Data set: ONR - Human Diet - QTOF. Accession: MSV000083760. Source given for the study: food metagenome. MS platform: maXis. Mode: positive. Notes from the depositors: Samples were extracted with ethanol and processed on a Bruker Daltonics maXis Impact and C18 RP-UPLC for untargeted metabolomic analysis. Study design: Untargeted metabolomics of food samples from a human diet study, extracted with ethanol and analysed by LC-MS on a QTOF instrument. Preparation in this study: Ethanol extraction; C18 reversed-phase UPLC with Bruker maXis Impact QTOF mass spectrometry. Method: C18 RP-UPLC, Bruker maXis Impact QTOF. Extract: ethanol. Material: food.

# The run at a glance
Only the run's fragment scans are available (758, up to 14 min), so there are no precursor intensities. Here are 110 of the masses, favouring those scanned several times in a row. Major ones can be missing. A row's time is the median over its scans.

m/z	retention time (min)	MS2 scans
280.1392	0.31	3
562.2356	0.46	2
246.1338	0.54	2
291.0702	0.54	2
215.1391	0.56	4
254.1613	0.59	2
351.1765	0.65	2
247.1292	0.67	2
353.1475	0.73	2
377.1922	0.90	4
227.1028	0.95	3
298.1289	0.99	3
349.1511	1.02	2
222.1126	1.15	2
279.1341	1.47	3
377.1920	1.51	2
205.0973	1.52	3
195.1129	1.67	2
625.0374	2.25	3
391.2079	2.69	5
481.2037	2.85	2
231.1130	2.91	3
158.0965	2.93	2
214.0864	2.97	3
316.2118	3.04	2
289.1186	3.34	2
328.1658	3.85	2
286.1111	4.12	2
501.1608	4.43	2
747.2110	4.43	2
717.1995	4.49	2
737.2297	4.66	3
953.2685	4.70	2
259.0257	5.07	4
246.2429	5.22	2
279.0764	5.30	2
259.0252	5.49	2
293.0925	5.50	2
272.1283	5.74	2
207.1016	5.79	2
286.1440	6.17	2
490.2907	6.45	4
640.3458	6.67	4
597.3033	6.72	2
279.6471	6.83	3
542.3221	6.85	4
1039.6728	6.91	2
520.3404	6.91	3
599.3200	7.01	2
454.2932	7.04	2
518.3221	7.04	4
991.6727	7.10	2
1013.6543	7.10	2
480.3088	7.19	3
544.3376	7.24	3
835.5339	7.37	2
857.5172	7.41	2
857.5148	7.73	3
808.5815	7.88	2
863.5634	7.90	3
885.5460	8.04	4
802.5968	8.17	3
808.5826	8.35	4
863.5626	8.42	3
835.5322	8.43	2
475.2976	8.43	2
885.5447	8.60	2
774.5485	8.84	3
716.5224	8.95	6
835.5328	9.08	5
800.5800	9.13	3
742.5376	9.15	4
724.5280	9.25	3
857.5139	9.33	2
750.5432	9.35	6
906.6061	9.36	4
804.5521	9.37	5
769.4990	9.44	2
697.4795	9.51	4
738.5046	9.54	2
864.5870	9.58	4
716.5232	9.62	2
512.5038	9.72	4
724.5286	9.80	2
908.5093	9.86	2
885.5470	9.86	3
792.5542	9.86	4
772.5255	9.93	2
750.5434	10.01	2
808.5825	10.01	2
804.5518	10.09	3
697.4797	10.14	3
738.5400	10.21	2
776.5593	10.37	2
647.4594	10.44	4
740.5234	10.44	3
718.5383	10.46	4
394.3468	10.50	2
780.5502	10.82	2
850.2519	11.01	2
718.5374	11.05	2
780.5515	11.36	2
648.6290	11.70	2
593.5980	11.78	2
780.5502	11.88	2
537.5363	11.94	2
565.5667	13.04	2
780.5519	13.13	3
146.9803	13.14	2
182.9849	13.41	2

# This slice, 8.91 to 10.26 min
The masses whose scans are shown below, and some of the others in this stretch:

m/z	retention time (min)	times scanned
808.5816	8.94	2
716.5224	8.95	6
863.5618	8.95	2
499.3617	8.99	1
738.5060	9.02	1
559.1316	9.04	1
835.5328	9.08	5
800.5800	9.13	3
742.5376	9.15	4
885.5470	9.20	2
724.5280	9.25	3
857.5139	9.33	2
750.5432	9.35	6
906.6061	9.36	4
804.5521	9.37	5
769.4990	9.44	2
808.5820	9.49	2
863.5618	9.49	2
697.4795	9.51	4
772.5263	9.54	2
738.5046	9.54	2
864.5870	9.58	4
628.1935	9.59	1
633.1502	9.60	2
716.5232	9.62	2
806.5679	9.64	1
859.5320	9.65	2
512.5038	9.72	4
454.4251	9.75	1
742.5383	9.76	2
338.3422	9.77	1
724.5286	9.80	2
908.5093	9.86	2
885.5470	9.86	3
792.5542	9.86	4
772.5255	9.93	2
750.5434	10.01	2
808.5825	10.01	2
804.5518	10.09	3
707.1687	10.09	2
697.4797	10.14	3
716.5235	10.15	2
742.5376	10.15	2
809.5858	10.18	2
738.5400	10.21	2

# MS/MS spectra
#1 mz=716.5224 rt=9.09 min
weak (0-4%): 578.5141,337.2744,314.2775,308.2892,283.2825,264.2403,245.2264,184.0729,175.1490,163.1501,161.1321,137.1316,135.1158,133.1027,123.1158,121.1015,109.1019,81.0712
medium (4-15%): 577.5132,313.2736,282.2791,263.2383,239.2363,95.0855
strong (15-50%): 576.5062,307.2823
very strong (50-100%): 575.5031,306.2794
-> Fragments are those of a phosphatidylethanolamine. Mass fits PE 34:2, C39H74NO8P, as [M+H]+. Sum composition; the individual chains are not resolved.
Fragment ions:
- 95.0855 C7H11+
- 239.2363 C16H31O+
- 282.2791 C18H36NO+
- 306.2794 C20H36NO+
- 313.2736 C19H37O3+
- 575.5031 C37H67O4+

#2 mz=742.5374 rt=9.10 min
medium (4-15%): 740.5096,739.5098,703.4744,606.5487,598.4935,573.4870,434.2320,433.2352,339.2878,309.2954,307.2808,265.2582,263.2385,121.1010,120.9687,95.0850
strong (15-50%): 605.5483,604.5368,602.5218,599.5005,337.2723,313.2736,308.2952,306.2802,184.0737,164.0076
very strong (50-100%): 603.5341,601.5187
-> Ion formula C41H77NO8P+; adduct and structure open. (p = 0.99). Class: Glycerophospholipids.
Fragment ions:
- 95.0850 C7H11+
- 120.9687 C2H2O4P+
- 121.1010 C9H13+
- 184.0737 C5H15NO4P+
- 306.2802 C20H36NO+
- 308.2952 C20H38NO+
- 313.2736 C19H37O3+
- 433.2352 C21H38O7P+
- 573.4870 C37H65O4+
- 601.5187 C39H69O4+
- 603.5341 C39H71O4+

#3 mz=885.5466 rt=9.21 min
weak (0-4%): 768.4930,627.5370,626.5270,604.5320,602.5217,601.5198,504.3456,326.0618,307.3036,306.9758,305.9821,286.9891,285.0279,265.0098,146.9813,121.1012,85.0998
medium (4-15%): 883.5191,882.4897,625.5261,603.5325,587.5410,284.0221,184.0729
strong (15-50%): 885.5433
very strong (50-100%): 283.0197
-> C45H83NaO13P+; most likely C45H83O13P as [M+Na]+. No structure assigned. (p = 0.92). Class: Glycerophospholipids.
Fragment ions:
- 283.0197 C6H13NaO9P+
- 587.5410 C39H71O3+
- 603.5325 C37H72NaO4+
- 885.5433 C45H83NaO13P+ precursor

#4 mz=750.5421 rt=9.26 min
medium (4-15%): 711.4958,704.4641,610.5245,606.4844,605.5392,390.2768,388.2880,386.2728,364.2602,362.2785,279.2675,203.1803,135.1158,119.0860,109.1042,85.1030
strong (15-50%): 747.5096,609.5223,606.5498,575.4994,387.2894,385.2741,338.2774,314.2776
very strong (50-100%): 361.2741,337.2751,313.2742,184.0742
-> Ion formula C43H77NO7P+; adduct and structure open. (p = 0.91). Class: Glycerophospholipids.
Fragment ions:
- 119.0860 C9H11+
- 184.0742 C5H15NO4P+
- 203.1803 C15H23+
- 279.2675 C19H35O+
- 313.2742 C19H37O3+
- 361.2741 C23H37O3+
- 364.2602 C22H36O4+•
- 385.2741 C25H37O3+
- 387.2894 C25H39O3+
- 390.2768 C20H41NO4P+
- 606.4844 C33H69NO6P+

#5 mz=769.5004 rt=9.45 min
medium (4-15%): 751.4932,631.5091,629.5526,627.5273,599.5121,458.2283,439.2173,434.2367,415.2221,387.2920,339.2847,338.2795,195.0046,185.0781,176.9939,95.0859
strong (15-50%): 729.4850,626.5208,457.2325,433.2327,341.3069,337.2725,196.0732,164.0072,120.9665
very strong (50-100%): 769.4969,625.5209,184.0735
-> Low-mass fragments fit 95.0859 C7H11+.

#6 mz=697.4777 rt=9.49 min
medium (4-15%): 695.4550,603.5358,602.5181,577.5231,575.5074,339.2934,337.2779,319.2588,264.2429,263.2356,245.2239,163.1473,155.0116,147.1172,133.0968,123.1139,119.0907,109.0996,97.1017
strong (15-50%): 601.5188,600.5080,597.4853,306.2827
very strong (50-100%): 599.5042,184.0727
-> Low-mass fragments fit 147.1172 C11H15+, 133.0968 C5H13N2O2+, 97.1017 C7H13+.

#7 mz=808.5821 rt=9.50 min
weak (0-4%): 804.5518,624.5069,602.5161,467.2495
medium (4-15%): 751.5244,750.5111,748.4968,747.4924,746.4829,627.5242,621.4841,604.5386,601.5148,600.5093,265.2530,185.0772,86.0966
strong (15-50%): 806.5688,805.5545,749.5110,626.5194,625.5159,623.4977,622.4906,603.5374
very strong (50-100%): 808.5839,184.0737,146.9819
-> Ion formula C44H84NNaO8P+; adduct and structure open. (p = 0.90). Class: Glycerophospholipids. This scan alone may not settle the call.
Fragment ions:
- 86.0966 C5H12N+
- 146.9819 C2H5NaO4P+
- 265.2530 C18H33O+
- 600.5093 C33H72NNaO4P+
- 603.5374 C42H69NO+•
- 621.4841 C34H70O7P+
- 749.5110 C41H75NaO8P+ (C3H9N lost)
- 751.5244 C41H77NaO8P+ (C3H7N lost)
- 808.5839 C44H84NNaO8P+ precursor

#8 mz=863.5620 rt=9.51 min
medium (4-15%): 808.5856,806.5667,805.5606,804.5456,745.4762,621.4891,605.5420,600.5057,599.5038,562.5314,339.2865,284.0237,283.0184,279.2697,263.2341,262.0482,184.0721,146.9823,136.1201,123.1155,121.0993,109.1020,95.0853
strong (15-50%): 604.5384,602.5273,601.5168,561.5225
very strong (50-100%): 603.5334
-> Ion formula probably C45H84O13P+. This ion alone may not settle the call.

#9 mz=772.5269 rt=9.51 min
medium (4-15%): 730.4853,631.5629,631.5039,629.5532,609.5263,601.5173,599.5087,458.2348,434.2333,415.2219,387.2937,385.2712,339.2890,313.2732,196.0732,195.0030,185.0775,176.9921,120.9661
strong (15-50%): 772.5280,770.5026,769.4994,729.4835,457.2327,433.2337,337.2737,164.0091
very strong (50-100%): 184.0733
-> Ion formula probably C43H76NNaO7P+. (p = 0.90). Class: Glycerophospholipids. This ion alone may not settle the call.
Fragment ions:
- 164.0091 C2H8NNaO4P+
- 176.9921 C3H7NaO5P+
- 195.0030 C3H9NaO6P+
- 313.2732 C19H37O3+
- 337.2737 C21H37O3+
- 339.2890 C21H39O3+
- 415.2219 C19H37NaO6P+
- 433.2337 C19H39NaO7P+
- 457.2327 C21H39NaO7P+
- 601.5173 C37H70NaO4+
- 609.5263 C41H69O3+
- 729.4835 C41H71NaO7P+ (C2H5N lost)
- 772.5280 C43H76NNaO7P+ precursor

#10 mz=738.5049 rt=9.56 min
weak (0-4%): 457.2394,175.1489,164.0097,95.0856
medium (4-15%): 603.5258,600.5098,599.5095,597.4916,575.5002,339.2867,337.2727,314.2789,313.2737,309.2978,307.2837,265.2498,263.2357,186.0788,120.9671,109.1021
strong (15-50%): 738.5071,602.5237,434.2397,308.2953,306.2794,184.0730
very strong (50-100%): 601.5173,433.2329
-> Ion formula probably C39H74NNaO8P+. (p = 0.71). Class: Glycerophospholipids.
Fragment ions:
- 109.1021 C8H13+
- 265.2498 C16H34NaO+
- 306.2794 C20H36NO+
- 308.2953 C20H38NO+
- 313.2737 C19H37O3+
- 339.2867 C19H40NaO3+
- 433.2329 C19H39NaO7P+
- 575.5002 C35H68NaO4+
- 601.5173 C37H70NaO4+
- 738.5071 C39H74NNaO8P+ precursor

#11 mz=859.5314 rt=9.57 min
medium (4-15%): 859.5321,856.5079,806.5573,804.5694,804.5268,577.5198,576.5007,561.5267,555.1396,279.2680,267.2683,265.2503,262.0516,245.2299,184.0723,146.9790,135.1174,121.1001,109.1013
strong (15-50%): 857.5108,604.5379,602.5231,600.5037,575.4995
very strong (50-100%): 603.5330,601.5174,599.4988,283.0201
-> C43H81NaO13P+; most likely C43H81O13P as [M+Na]+. No structure assigned. (p = 0.88). Class: Glycerophospholipids. This scan alone may not settle the call.
Fragment ions:
- 109.1013 C8H13+
- 135.1174 C10H15+
- 265.2503 C16H34NaO+
- 267.2683 C18H35O+
- 279.2680 C19H35O+
- 283.0201 C6H13NaO9P+
- 577.5198 C37H69O4+
- 601.5174 C37H70NaO4+
- 603.5330 C37H72NaO4+
- 859.5321 C43H81NaO13P+ precursor

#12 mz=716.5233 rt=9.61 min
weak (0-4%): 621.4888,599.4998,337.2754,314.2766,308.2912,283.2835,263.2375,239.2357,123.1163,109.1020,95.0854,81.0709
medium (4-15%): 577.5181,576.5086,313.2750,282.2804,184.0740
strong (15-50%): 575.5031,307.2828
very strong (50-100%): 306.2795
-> [M+H]+ of C39H74NO8P; a weak lead is LNAPE 16:0/N-18:2, CCCCCC=CCC=CCCCCCCCC(=O)NCCOP(=O)(O)OCC(O)COC(=O)CCCCCCCCCCCCCCC or something close to it. (p = 0.67). Class: Glycerophospholipids.
Fragment ions:
- 184.0740 C5H15NO4P+
- 306.2795 C20H36NO+
- 575.5031 C37H67O4+
- 577.5181 C37H69O4+

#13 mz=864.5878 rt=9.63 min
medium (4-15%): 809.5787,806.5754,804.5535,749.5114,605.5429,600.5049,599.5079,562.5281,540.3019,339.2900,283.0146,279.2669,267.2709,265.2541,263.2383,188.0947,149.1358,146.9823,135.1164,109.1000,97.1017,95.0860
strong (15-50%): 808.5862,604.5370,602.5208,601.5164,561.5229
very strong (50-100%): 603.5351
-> Low-mass fragments fit 97.1017 C7H13+, 95.0860 C7H11+.

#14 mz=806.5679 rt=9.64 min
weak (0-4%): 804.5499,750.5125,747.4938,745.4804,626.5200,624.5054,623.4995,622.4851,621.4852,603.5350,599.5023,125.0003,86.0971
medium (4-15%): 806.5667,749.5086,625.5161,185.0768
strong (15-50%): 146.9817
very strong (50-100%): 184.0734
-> C46H81NO8P+; most likely C46H80NO8P as [M+H]+. No structure assigned. (p = 0.93). Class: Glycerophospholipids.
Fragment ions:
- 184.0734 C5H15NO4P+
- 625.5161 C34H74O7P+
- 806.5667 C46H81NO8P+ precursor

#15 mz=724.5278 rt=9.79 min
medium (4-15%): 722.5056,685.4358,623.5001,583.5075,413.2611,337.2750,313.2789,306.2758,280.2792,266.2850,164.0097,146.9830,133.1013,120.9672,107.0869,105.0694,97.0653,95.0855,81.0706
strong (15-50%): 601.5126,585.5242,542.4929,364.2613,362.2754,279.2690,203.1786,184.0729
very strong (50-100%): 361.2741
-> Ion formula C41H75NO7P+; adduct and structure open. (p = 0.98). Class: Glycerophospholipids.
Fragment ions:
- 81.0706 C6H9+
- 95.0855 C7H11+
- 97.0653 C6H9O+
- 105.0694 C8H9+
- 133.1013 C10H13+
- 184.0729 C5H15NO4P+
- 203.1786 C15H23+
- 266.2850 C18H36N+
- 279.2690 C19H35O+
- 337.2750 C21H37O3+
- 361.2741 C23H37O3+
- 364.2613 C18H39NO4P+
- 542.4929 C36H64NO2+
- 583.5075 C39H67O3+
- 585.5242 C39H69O3+

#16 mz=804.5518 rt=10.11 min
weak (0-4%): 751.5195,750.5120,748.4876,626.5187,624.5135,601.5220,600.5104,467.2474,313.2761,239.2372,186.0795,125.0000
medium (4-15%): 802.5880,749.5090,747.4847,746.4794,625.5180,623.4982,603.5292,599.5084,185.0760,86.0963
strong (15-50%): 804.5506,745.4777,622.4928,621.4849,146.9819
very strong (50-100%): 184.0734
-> Ion formula C44H80NNaO8P+; adduct and structure open. (p = 0.98). Class: Glycerophospholipids.
Fragment ions:
- 86.0963 C5H12N+
- 146.9819 C2H5NaO4P+
- 622.4928 C35H70NNaO4P+
- 745.4777 C41H71NaO8P+ (C3H9N lost)
- 749.5090 C41H75NaO8P+ (C3H5N lost)
- 804.5506 C44H80NNaO8P+ precursor

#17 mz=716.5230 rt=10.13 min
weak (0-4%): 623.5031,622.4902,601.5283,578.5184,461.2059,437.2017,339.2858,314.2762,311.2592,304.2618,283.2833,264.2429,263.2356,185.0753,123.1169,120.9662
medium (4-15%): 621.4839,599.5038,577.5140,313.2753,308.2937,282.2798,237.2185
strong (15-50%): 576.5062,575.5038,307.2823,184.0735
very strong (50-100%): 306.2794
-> Ion formula C39H75NO8P+; adduct and structure open. (p = 0.97). Class: Glycerophospholipids.
Fragment ions:
- 184.0735 C5H15NO4P+
- 282.2798 C18H36NO+
- 306.2794 C20H36NO+
- 575.5038 C37H67O4+
- 621.4839 C34H70O7P+ (C5H5NO lost)

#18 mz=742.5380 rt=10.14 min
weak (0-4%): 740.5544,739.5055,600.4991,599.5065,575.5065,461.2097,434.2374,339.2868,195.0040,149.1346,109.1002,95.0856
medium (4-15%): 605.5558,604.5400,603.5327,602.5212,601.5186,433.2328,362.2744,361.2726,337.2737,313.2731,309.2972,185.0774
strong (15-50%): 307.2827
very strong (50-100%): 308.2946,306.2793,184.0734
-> Ion formula probably C41H77NO8P+. (p = 0.68). Class: Glycerophospholipids.
Fragment ions:
- 184.0734 C5H15NO4P+
- 306.2793 C20H36NO+
- 308.2946 C20H38NO+
- 313.2731 C19H37O3+
- 337.2737 C21H37O3+
- 601.5186 C39H69O4+

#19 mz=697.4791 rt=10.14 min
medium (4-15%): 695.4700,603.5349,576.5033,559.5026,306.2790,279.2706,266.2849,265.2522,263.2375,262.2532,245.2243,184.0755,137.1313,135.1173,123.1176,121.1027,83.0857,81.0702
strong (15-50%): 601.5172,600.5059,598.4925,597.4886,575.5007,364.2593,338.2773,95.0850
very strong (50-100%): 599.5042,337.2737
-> A weak lead: PA 36:4, C39H69O8P, [M+H]+. (p = 0.57).
Fragment ions:
- 81.0702 C6H9+
- 83.0857 C6H11+
- 95.0850 C7H11+
- 123.1176 C9H15+
- 135.1173 C10H15+
- 263.2375 C18H31O+
- 265.2522 C18H33O+
- 337.2737 C21H37O3+
- 597.4886 C39H65O4+
- 599.5042 C39H67O4+ (H3PO4 lost)

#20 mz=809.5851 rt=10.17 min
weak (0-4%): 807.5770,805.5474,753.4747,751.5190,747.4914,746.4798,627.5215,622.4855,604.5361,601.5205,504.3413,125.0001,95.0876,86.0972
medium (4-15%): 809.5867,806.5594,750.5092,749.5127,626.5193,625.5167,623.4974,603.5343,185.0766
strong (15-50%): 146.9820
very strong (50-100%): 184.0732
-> Ion formula probably C44H84NNaO8P+. The selected precursor is its M+1 isotope peak. (p = 0.55)

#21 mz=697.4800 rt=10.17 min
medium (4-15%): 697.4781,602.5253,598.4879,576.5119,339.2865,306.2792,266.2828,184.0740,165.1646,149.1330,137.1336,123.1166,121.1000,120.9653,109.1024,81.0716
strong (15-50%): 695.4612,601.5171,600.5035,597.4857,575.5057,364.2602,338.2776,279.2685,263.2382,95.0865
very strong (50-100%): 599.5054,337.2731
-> C39H70O8P+; most likely C39H69O8P as [M+H]+. No structure assigned.

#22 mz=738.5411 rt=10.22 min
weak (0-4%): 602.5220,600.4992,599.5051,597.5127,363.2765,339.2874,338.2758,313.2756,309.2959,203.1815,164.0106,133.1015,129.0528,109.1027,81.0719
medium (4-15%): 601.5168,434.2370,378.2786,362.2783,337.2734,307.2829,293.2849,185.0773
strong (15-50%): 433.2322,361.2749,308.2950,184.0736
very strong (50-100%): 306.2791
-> Probably PC O-32:2, C40H78NO7P, as [M+Na]+. This ion alone may not settle the call. (p = 0.78).
Fragment ions:
- 293.2849 C20H37O+
- 306.2791 C20H36NO+
- 308.2950 C20H38NO+
- 337.2734 C21H37O3+
- 361.2749 C23H37O3+
- 378.2786 C26H36NO+
- 433.2322 C19H39NaO7P+
- 601.5168 C37H70NaO4+

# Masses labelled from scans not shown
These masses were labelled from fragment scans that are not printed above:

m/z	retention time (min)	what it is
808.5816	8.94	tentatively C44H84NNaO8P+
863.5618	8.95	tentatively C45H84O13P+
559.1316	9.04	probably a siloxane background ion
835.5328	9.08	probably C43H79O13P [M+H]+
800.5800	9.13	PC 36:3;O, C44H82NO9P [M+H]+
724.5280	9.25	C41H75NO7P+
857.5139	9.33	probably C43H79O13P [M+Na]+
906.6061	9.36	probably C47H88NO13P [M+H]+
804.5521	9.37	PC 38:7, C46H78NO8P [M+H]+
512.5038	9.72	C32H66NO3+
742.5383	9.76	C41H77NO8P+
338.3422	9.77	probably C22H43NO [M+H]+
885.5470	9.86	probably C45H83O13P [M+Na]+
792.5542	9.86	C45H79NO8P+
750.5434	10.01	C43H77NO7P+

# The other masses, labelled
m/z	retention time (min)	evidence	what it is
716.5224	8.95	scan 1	PE 34:2, C39H74NO8P [M+H]+
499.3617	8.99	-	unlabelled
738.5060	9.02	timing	probably [M+Na]+ of the molecule that gives 716.5224 (PE 34:2)
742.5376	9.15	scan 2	C41H77NO8P+
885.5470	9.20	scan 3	probably C45H83O13P [M+Na]+
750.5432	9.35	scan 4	C43H77NO7P+
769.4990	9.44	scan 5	unlabelled
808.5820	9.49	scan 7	probably C44H84NNaO8P+
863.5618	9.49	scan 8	tentatively C45H84O13P+
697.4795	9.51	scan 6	unlabelled
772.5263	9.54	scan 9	tentatively C43H76NNaO7P+
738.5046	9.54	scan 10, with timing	probably [M+Na]+ of the molecule that gives 716.5232 (tentatively LNAPE 16:0/N-18:2 or an isomer)
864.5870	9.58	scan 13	unlabelled
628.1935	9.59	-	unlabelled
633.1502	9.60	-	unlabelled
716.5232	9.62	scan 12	tentatively LNAPE 16:0/N-18:2 or an isomer, C39H74NO8P [M+H]+
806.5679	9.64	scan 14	probably C46H80NO8P [M+H]+
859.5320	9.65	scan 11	probably C43H81O13P [M+Na]+
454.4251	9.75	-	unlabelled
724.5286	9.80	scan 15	C41H75NO7P+
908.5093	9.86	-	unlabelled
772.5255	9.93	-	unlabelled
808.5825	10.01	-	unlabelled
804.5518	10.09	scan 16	C44H80NNaO8P+
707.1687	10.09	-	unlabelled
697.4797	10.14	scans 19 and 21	tentatively PA 36:4, C39H69O8P [M+H]+
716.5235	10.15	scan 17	C39H75NO8P+
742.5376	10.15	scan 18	tentatively C41H77NO8P+
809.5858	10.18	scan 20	perhaps an isotope peak of C44H84NNaO8P+
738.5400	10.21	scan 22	likely PC O-32:2, C40H78NO7P [M+Na]+

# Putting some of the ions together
- At 8.95 min, 2 masses probably come from one molecule, PE 34:2 (C39H74NO8P): 716.5224 [M+H]+ and 738.5060 [M+Na]+.
- At 9.62 min, 2 masses probably come from one molecule, tentatively LNAPE 16:0/N-18:2 or an isomer (C39H74NO8P): 716.5232 [M+H]+ and 738.5046 [M+Na]+.